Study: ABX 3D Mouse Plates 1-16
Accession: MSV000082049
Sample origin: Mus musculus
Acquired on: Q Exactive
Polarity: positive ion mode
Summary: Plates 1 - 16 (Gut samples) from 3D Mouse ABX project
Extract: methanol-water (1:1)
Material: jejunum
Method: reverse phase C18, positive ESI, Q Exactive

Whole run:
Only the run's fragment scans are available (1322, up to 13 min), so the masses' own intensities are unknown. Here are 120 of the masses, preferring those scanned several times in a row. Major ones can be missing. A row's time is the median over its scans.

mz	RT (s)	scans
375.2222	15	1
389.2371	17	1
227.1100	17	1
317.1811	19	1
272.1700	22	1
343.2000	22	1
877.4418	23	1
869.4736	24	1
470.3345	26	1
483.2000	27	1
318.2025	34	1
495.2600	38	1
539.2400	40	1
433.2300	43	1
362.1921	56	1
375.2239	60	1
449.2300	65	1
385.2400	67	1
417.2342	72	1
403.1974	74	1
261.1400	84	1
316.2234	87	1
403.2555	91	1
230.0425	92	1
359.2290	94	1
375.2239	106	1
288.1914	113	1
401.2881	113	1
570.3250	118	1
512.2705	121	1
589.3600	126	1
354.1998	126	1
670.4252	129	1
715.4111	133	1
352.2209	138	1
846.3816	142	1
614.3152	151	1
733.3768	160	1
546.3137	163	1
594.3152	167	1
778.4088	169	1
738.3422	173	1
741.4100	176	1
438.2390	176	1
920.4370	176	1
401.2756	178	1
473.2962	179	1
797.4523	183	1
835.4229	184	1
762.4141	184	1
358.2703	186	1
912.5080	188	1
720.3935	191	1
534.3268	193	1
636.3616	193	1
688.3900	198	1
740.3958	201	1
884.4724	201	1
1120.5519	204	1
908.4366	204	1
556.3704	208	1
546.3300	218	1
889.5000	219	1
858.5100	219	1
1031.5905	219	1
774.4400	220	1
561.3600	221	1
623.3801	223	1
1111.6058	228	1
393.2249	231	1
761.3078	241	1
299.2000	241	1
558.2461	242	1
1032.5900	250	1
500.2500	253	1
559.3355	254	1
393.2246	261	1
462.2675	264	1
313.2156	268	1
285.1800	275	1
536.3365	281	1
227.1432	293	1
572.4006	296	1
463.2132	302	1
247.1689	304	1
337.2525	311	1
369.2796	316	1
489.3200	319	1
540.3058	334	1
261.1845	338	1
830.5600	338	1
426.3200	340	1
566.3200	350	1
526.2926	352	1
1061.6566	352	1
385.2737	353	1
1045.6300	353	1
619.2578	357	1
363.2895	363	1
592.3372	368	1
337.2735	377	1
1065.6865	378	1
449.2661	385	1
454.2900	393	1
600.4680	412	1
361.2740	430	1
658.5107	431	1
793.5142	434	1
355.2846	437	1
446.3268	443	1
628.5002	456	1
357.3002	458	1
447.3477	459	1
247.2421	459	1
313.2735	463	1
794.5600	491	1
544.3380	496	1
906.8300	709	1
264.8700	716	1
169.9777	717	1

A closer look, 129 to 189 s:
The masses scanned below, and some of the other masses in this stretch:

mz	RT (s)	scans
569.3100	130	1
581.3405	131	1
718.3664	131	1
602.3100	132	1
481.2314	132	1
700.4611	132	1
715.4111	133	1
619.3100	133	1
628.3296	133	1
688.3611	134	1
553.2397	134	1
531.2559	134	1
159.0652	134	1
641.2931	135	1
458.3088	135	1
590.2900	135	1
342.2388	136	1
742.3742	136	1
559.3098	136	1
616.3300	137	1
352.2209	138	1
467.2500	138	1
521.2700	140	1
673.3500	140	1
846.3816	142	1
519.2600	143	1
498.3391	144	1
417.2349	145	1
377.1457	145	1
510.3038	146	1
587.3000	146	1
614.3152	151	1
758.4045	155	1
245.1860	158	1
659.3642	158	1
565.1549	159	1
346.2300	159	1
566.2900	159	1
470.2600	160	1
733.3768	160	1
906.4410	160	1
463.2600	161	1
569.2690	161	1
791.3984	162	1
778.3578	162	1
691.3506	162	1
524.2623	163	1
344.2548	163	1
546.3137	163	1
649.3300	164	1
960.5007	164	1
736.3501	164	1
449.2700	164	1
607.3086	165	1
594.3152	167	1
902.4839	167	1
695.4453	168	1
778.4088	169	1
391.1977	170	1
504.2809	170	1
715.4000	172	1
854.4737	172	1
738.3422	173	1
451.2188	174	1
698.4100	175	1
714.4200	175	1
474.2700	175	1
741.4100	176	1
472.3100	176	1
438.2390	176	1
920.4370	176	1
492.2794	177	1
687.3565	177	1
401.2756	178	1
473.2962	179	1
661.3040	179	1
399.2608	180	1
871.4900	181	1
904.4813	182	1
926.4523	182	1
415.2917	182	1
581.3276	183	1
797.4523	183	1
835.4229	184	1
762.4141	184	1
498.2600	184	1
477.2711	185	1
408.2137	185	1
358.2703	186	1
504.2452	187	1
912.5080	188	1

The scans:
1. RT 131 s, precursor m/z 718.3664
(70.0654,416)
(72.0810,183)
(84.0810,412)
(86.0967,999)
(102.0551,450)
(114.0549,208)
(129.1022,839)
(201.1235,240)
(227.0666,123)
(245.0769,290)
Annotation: Ranked ion formulas (unconfirmed): C38H53N3NaO9+ 0.32. By mass alone: 114.0549 C5H8NO2+, 102.0551 C4H8NO2+, 86.0967 C5H12N+, 84.0810 C5H10N+, 72.0810 C4H10N+, 70.0654 C4H8N+. Often a marker: 86.0967 (leucine or isoleucine immonium), 84.0810 (lysine or pipecolate immonium), 70.0654 (proline immonium); isomers are possible.

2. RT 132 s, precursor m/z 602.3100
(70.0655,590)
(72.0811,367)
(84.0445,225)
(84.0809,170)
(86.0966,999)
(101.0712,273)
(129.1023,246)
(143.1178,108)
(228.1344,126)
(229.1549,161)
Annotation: Tentative composition C28H48N3O9S+. The call may need more than this one scan. Confidence 0.62.
Assigned peaks:
70.0655 C4H8N+
72.0811 C4H10N+
84.0445 C4H6NO+
84.0809 C5H10N+
86.0966 C5H12N+
101.0712 C4H9N2O+
143.1178 C7H15N2O+
228.1344 C10H18N3O3+
229.1549 C11H21N2O3+

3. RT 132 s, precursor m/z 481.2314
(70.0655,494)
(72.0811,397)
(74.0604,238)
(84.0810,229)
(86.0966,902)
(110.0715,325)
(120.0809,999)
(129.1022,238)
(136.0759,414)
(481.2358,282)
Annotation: Tentative composition C22H33N4O8+. A better scan would help confirm this. Confidence 0.66.
Assigned peaks:
70.0655 C4H8N+
72.0811 C4H10N+
74.0604 C3H8NO+
84.0810 C5H10N+
86.0966 C5H12N+
110.0715 C5H8N3+
120.0809 C8H10N+
136.0759 C8H10NO+

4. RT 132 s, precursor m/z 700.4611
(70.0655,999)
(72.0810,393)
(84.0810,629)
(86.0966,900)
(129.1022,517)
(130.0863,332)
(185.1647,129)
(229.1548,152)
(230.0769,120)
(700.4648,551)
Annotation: By mass alone: 130.0863 C6H12NO2+, 86.0966 C5H12N+, 84.0810 C5H10N+, 72.0810 C4H10N+, 70.0655 C4H8N+. Often a marker: 86.0966 (leucine or isoleucine immonium), 84.0810 (lysine or pipecolate immonium), 70.0655 (proline immonium); isomers are possible.

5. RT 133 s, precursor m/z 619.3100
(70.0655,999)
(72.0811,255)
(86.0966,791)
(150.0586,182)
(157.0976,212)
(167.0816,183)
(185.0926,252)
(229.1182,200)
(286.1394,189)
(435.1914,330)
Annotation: Tentative composition C29H43N6O9+. The call may need more than this one scan. Confidence 0.60.
Assigned peaks:
70.0655 C4H8N+
72.0811 C4H10N+
86.0966 C5H12N+
157.0976 C7H13N2O2+
167.0816 C8H11N2O2+
185.0926 C8H13N2O3+
229.1182 C10H17N2O4+
286.1394 C12H20N3O5+

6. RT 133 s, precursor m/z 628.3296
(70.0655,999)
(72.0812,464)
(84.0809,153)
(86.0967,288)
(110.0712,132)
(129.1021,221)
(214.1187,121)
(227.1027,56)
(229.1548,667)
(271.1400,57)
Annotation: C27H46N7O10+; most likely C27H45N7O10 as [M+H]+. No structure assigned. Confidence 0.84. Likely class: Polypeptides.
Assigned peaks:
70.0655 C4H8N+
72.0812 C4H10N+
84.0809 C5H10N+
86.0967 C5H12N+
110.0712 C5H8N3+
214.1187 C9H16N3O3+
227.1027 C10H15N2O4+
229.1548 C11H21N2O3+

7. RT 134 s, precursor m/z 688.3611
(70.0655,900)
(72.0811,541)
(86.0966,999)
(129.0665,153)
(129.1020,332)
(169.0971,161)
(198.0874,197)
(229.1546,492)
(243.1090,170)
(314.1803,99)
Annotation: Ranked ion formulas (unconfirmed): C27H54N5O15+ 0.13. By mass alone: 169.0971 C8H13N2O2+, 129.0665 C5H9N2O2+, 86.0966 C5H12N+, 72.0811 C4H10N+, 70.0655 C4H8N+. Often a marker: 86.0966 (leucine or isoleucine immonium), 70.0655 (proline immonium); isomers are possible.

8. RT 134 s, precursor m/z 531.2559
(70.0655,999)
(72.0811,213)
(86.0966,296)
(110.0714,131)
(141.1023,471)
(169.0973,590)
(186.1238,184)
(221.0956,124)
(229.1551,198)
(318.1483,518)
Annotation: Ranked ion formulas (unconfirmed): C25H35N6O7+ 0.15. By mass alone: 169.0973 C8H13N2O2+, 141.1023 C7H13N2O+, 110.0714 C5H8N3+, 86.0966 C5H12N+, 72.0811 C4H10N+, 70.0655 C4H8N+. Often a marker: 86.0966 (leucine or isoleucine immonium), 70.0655 (proline immonium); isomers are possible.

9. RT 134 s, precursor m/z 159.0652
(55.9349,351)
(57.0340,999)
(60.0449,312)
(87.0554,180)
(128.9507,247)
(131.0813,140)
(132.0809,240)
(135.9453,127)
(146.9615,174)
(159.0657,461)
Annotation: Tentative composition C7H11O4+.

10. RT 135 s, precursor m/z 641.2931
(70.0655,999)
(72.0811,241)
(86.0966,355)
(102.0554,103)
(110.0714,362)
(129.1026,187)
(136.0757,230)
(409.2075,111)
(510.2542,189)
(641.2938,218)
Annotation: By mass alone: 136.0757 C8H10NO+, 110.0714 C5H8N3+, 102.0554 C4H8NO2+, 86.0966 C5H12N+, 72.0811 C4H10N+, 70.0655 C4H8N+. Often a marker: 136.0757 (tyrosine immonium), 110.0714 (histidine immonium), 86.0966 (leucine or isoleucine immonium); isomers are possible.

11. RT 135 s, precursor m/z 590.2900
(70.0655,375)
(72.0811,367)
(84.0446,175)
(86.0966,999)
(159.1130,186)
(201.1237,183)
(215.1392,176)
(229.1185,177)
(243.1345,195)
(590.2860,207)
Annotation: By mass alone: 159.1130 C7H15N2O2+, 86.0966 C5H12N+, 84.0446 C4H6NO+, 72.0811 C4H10N+, 70.0655 C4H8N+. Often a marker: 86.0966 (leucine or isoleucine immonium), 84.0446 (glutamate or glutamine fragment), 70.0655 (proline immonium); isomers are possible.

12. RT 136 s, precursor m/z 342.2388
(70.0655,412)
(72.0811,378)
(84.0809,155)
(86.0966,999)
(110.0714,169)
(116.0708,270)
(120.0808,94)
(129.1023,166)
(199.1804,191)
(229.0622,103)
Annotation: [M+H]+ of C17H31N3O4; a weak lead is Leu-Ile-Pro, CCC(C)C(NC(=O)C(N)CC(C)C)C(=O)N1CCCC1C(=O)O or something close to it. Confidence 0.51.
Assigned peaks:
70.0655 C4H8N+
72.0811 C4H10N+
84.0809 C5H10N+
86.0966 C5H12N+
110.0714 C5H8N3+
116.0708 C5H10NO2+
120.0808 C8H10N+
199.1804 C11H23N2O+ (loss of C6H9NO3)

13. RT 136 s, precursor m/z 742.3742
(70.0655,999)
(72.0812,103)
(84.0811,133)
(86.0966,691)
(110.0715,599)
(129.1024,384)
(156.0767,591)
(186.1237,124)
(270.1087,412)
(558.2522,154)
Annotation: C31H52N9O12+; most likely C31H51N9O12 as [M+H]+. No structure assigned. Confidence 0.89. Likely class: Polypeptides. A better scan would help confirm this.
Assigned peaks:
70.0655 C4H8N+
72.0812 C4H10N+
84.0811 C5H10N+
86.0966 C5H12N+
110.0715 C5H8N3+
156.0767 C6H10N3O2+
186.1237 C8H16N3O2+
270.1087 C11H16N3O5+
558.2522 C22H36N7O10+ (loss of C9H16N2O2)

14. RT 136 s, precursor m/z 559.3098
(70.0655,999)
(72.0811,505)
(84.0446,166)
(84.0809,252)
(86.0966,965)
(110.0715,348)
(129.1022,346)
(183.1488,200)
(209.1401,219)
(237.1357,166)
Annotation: C24H43N6O9+; most likely C24H42N6O9 as [M+H]+. No structure assigned. A better scan would help confirm this. Confidence 0.73.
Assigned peaks:
70.0655 C4H8N+
72.0811 C4H10N+
84.0446 C4H6NO+
84.0809 C5H10N+
86.0966 C5H12N+
110.0715 C5H8N3+
183.1488 C10H19N2O+
209.1401 C10H17N4O+
237.1357 C11H17N4O2+

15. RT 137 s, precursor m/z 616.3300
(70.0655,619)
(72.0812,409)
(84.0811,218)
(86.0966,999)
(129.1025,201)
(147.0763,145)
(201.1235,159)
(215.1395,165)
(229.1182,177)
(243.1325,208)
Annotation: C26H46N7O10+; most likely C26H45N7O10 as [M+H]+. No structure assigned. A better scan would help confirm this. Confidence 0.88.
Assigned peaks:
70.0655 C4H8N+
72.0812 C4H10N+
84.0811 C5H10N+
86.0966 C5H12N+
147.0763 C5H11N2O3+
201.1235 C9H17N2O3+
215.1395 C10H19N2O3+
229.1182 C10H17N2O4+
243.1325 C9H17N5O3+•

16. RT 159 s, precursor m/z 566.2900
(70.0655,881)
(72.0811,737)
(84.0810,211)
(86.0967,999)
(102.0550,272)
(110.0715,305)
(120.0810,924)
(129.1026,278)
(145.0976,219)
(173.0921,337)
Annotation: Ranked ion formulas (unconfirmed): C28H44N3O7S+ 0.23. By mass alone: 173.0921 C7H13N2O3+, 145.0976 C6H13N2O2+, 120.0810 C8H10N+, 110.0715 C5H8N3+, 102.0550 C4H8NO2+, 86.0967 C5H12N+, 84.0810 C5H10N+, 72.0811 C4H10N+, 70.0655 C4H8N+. Often a marker: 120.0810 (phenylalanine immonium), 110.0715 (histidine immonium), 86.0967 (leucine or isoleucine immonium); isomers are possible.

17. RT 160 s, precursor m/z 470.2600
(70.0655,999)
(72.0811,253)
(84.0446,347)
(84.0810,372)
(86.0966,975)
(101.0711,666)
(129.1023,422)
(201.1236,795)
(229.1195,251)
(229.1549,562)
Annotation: Tentative composition C21H36N5O7+. A better scan would help confirm this. Confidence 0.65.
Assigned peaks:
70.0655 C4H8N+
72.0811 C4H10N+
84.0446 C4H6NO+
84.0810 C5H10N+
86.0966 C5H12N+
101.0711 C4H9N2O+
201.1236 C9H17N2O3+
229.1195 C10H17N2O4+
229.1549 C11H21N2O3+

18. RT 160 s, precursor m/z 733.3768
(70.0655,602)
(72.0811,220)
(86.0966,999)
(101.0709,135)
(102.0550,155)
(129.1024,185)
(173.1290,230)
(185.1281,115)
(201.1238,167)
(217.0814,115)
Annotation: Ranked ion formulas (unconfirmed): C34H57N2O15+ 0.14. By mass alone: 173.1290 C8H17N2O2+, 102.0550 C4H8NO2+, 101.0709 C4H9N2O+, 86.0966 C5H12N+, 72.0811 C4H10N+, 70.0655 C4H8N+. Often a marker: 86.0966 (leucine or isoleucine immonium), 70.0655 (proline immonium); isomers are possible.

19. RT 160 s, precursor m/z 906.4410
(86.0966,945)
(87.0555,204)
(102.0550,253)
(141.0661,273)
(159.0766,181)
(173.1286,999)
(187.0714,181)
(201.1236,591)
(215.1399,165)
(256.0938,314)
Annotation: Tentative composition C37H64N9O17+. Confidence 0.80.
Assigned peaks:
86.0966 C5H12N+
87.0555 C3H7N2O+
102.0550 C4H8NO2+
141.0661 C6H9N2O2+
159.0766 C6H11N2O3+
173.1286 C8H17N2O2+
187.0714 C7H11N2O4+
201.1236 C9H17N2O3+
215.1399 C10H19N2O3+

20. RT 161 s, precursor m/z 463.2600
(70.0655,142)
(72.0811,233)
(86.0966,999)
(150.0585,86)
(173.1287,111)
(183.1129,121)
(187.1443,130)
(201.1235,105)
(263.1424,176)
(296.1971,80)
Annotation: C20H39N4O6S+; most likely C20H38N4O6S as [M+H]+. No structure assigned. Confidence 0.80.
Assigned peaks:
70.0655 C4H8N+
72.0811 C4H10N+
86.0966 C5H12N+
150.0585 C5H12NO2S+
173.1287 C8H17N2O2+
183.1129 C9H15N2O2+
187.1443 C9H19N2O2+
201.1235 C9H17N2O3+
263.1424 C11H23N2O3S+
296.1971 C15H26N3O3+ (loss of C5H13NO3S)

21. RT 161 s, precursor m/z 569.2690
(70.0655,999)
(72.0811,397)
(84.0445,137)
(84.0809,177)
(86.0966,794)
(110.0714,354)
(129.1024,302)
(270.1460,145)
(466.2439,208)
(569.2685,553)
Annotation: C26H38N6NaO7+; most likely C26H38N6O7 as [M+Na]+. No structure assigned. Another ion of the same compound would help confirm this. Confidence 0.85.
Assigned peaks:
70.0655 C4H8N+
72.0811 C4H10N+
84.0445 C4H6NO+
84.0809 C5H10N+
86.0966 C5H12N+
110.0714 C5H8N3+
569.2685 C26H38N6NaO7+ (precursor)

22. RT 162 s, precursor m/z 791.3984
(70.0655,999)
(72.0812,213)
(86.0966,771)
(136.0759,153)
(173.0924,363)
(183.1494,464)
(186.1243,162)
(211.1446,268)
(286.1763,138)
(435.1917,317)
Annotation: C33H59N8O12S+; most likely C33H58N8O12S as [M+H]+. No structure assigned. A better scan would help confirm this. Confidence 0.80.
Assigned peaks:
70.0655 C4H8N+
72.0812 C4H10N+
86.0966 C5H12N+
136.0759 C8H10NO+
173.0924 C7H13N2O3+
183.1494 C10H19N2O+
186.1243 C8H16N3O2+
286.1763 C13H24N3O4+

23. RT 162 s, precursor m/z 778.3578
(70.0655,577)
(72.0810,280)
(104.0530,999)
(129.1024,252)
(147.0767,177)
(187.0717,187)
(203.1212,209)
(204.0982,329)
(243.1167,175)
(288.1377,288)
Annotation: By mass alone: 147.0767 C5H11N2O3+, 72.0810 C4H10N+, 70.0655 C4H8N+. Often a marker: 70.0655 (proline immonium); isomers are possible.

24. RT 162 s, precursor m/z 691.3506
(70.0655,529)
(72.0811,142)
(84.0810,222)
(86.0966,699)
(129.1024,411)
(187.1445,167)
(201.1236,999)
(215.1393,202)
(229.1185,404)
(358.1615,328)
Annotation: Tentative composition C29H51N6O13+. Confidence 0.82.
Assigned peaks:
70.0655 C4H8N+
72.0811 C4H10N+
84.0810 C5H10N+
86.0966 C5H12N+
187.1445 C9H19N2O2+
201.1236 C9H17N2O3+
215.1393 C10H19N2O3+
229.1185 C10H17N2O4+
358.1615 C15H24N3O7+

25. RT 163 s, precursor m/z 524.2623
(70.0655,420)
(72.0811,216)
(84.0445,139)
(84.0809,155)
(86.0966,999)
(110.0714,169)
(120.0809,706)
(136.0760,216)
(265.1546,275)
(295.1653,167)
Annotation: Tentative composition C25H38N3O9+. Another ion of the same compound would help confirm this. Confidence 0.56.
Assigned peaks:
70.0655 C4H8N+
72.0811 C4H10N+
84.0445 C4H6NO+
84.0809 C5H10N+
86.0966 C5H12N+
110.0714 C5H8N3+
120.0809 C8H10N+
136.0760 C8H10NO+
265.1546 C14H21N2O3+
295.1653 C15H23N2O4+

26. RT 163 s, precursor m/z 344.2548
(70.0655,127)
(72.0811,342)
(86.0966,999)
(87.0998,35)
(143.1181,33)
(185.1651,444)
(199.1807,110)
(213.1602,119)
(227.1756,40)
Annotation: C17H34N3O4+; most likely C17H33N3O4 as [M+H]+. No structure assigned. Confidence 0.98. Likely class: Polypeptides.
Ranked candidates for C17H33N3O4 [M+H]+:
Val-Ile-Ile, CCC(C)C(NC(=O)C(NC(=O)C(N)C(C)C)C(C)CC)C(=O)O: 0.06
Val-Ile-Leu, CCC(C)C(NC(=O)C(N)C(C)C)C(=O)NC(CC(C)C)C(=O)O: 0.04
Val-Leu-Ile, CCC(C)C(NC(=O)C(CC(C)C)NC(=O)C(N)C(C)C)C(=O)O: 0.03
none of these: 0.87
Assigned peaks:
70.0655 C4H8N+
72.0811 C4H10N+
86.0966 C5H12N+
185.1651 C10H21N2O+ (loss of C7H13NO3)
199.1807 C11H23N2O+ (loss of C6H11NO3)
213.1602 C11H21N2O2+ (loss of C6H13NO2)

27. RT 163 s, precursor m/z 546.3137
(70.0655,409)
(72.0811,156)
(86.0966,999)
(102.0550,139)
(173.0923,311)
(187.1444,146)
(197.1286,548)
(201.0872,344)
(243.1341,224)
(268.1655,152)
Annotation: Tentative composition C24H44N5O9+. Another ion of the same compound would help confirm this. Confidence 0.71.
Assigned peaks:
70.0655 C4H8N+
72.0811 C4H10N+
86.0966 C5H12N+
102.0550 C4H8NO2+
173.0923 C7H13N2O3+
187.1444 C9H19N2O2+
197.1286 C10H17N2O2+
201.0872 C8H13N2O4+
243.1341 C11H19N2O4+
268.1655 C13H22N3O3+

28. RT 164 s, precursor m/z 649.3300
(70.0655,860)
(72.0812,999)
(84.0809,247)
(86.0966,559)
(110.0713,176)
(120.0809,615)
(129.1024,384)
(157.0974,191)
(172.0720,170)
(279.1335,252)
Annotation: C29H45N8O9+; most likely C29H44N8O9 as [M+H]+. No structure assigned. Confidence 0.83.
Assigned peaks:
70.0655 C4H8N+
72.0812 C4H10N+
84.0809 C5H10N+
86.0966 C5H12N+
110.0713 C5H8N3+
120.0809 C8H10N+
157.0974 C7H13N2O2+
172.0720 C6H10N3O3+
279.1335 C14H19N2O4+

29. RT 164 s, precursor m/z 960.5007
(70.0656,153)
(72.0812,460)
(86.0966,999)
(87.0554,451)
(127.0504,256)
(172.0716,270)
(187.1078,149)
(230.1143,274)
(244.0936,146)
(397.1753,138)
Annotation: By mass alone: 172.0716 C6H10N3O3+, 127.0504 C5H7N2O2+, 87.0554 C3H7N2O+, 86.0966 C5H12N+, 72.0812 C4H10N+, 70.0656 C4H8N+. Often a marker: 86.0966 (leucine or isoleucine immonium), 70.0656 (proline immonium); isomers are possible.

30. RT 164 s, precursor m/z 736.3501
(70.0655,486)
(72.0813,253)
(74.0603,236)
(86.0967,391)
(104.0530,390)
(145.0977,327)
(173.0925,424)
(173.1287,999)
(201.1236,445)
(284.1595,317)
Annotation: Tentative composition C33H50N7O12+. A better scan would help confirm this. Confidence 0.56.
Assigned peaks:
70.0655 C4H8N+
72.0813 C4H10N+
74.0603 C3H8NO+
86.0967 C5H12N+
145.0977 C6H13N2O2+
173.0925 C7H13N2O3+
173.1287 C8H17N2O2+
201.1236 C9H17N2O3+
284.1595 C11H20N6O3+•

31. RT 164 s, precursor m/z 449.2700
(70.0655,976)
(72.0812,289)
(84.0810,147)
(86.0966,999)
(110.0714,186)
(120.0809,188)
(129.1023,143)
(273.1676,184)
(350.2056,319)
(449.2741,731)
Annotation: By mass alone: 120.0809 C8H10N+, 110.0714 C5H8N3+, 86.0966 C5H12N+, 84.0810 C5H10N+, 72.0812 C4H10N+, 70.0655 C4H8N+. Often a marker: 120.0809 (phenylalanine immonium), 110.0714 (histidine immonium), 86.0966 (leucine or isoleucine immonium); isomers are possible.

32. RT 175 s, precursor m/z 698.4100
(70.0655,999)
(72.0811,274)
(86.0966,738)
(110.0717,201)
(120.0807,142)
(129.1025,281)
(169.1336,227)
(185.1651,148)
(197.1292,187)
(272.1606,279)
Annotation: By mass alone: 169.1336 C9H17N2O+, 120.0807 C8H10N+, 110.0717 C5H8N3+, 86.0966 C5H12N+, 72.0811 C4H10N+, 70.0655 C4H8N+. Often a marker: 110.0717 (histidine immonium), 86.0966 (leucine or isoleucine immonium), 70.0655 (proline immonium); isomers are possible.

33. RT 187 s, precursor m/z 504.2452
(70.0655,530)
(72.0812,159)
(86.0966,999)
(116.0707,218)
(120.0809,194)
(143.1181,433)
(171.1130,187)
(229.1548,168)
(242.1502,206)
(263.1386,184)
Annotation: C24H34N5O7+; most likely C24H33N5O7 as [M+H]+. No structure assigned. A better scan would help confirm this. Confidence 0.78.
Assigned peaks:
70.0655 C4H8N+
72.0812 C4H10N+
86.0966 C5H12N+
116.0707 C5H10NO2+
120.0809 C8H10N+
143.1181 C7H15N2O+
171.1130 C8H15N2O2+
229.1548 C11H21N2O3+
242.1502 C11H20N3O3+
263.1386 C14H19N2O3+

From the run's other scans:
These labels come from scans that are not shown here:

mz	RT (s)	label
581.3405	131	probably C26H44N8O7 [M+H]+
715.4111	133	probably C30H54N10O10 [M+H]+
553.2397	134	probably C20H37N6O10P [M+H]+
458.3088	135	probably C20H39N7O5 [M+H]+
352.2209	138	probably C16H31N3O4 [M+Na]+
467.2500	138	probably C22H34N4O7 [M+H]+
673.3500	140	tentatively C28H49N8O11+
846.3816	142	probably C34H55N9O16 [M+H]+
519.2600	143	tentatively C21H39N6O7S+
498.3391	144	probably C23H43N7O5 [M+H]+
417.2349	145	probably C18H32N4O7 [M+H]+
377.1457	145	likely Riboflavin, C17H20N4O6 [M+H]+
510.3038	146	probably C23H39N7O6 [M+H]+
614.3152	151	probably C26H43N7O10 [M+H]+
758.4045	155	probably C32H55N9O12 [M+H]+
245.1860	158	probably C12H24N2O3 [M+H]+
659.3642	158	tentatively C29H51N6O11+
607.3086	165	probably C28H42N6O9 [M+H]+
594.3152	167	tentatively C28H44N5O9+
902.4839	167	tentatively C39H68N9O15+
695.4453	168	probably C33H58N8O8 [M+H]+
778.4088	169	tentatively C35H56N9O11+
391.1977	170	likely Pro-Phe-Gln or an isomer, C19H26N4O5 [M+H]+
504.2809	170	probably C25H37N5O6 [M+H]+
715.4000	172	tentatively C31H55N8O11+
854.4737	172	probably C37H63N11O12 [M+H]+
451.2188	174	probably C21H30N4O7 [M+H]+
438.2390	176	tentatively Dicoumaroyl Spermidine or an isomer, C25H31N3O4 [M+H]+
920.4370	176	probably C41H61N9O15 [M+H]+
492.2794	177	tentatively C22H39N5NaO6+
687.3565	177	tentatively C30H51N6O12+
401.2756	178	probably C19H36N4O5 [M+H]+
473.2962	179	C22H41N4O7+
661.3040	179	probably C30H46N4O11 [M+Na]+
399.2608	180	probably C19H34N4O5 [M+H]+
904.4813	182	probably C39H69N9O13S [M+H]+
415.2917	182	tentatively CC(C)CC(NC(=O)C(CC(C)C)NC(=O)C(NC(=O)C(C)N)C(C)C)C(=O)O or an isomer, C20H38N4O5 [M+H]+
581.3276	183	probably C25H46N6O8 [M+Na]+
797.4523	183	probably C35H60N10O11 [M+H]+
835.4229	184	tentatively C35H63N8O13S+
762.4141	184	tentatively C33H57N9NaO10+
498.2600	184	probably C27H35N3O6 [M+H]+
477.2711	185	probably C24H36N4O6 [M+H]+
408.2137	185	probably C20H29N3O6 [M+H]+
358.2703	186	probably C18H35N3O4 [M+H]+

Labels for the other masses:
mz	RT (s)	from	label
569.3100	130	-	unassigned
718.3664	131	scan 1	unassigned
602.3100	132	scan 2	tentatively C28H48N3O9S+
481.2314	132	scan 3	tentatively C22H33N4O8+
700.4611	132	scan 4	unassigned
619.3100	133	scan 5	tentatively C29H43N6O9+
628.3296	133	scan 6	probably C27H45N7O10 [M+H]+
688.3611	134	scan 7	unassigned
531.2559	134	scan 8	unassigned
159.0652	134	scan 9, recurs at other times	tentatively C7H11O4+ (perhaps background, or a peak's tail)
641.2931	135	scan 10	unassigned
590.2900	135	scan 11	unassigned
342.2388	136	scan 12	tentatively Leu-Ile-Pro or an isomer, C17H31N3O4 [M+H]+
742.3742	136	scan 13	probably C31H51N9O12 [M+H]+
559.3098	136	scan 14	probably C24H42N6O9 [M+H]+
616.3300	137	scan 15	probably C26H45N7O10 [M+H]+
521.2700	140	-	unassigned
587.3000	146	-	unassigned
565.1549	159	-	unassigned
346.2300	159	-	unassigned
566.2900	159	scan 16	unassigned
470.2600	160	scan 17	tentatively C21H36N5O7+
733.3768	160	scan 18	unassigned
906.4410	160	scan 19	tentatively C37H64N9O17+
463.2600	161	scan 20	probably C20H38N4O6S [M+H]+
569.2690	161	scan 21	probably C26H38N6O7 [M+Na]+
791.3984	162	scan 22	probably C33H58N8O12S [M+H]+
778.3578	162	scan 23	unassigned
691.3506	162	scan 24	tentatively C29H51N6O13+
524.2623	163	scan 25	tentatively C25H38N3O9+
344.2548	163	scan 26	probably C17H33N3O4 [M+H]+
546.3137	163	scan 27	tentatively C24H44N5O9+
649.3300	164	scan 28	probably C29H44N8O9 [M+H]+
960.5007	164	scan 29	unassigned
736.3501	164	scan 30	tentatively C33H50N7O12+
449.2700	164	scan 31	unassigned
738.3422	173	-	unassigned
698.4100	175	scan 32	unassigned
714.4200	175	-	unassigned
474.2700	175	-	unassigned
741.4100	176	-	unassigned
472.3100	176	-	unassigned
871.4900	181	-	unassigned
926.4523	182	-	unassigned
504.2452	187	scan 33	probably C24H33N5O7 [M+H]+
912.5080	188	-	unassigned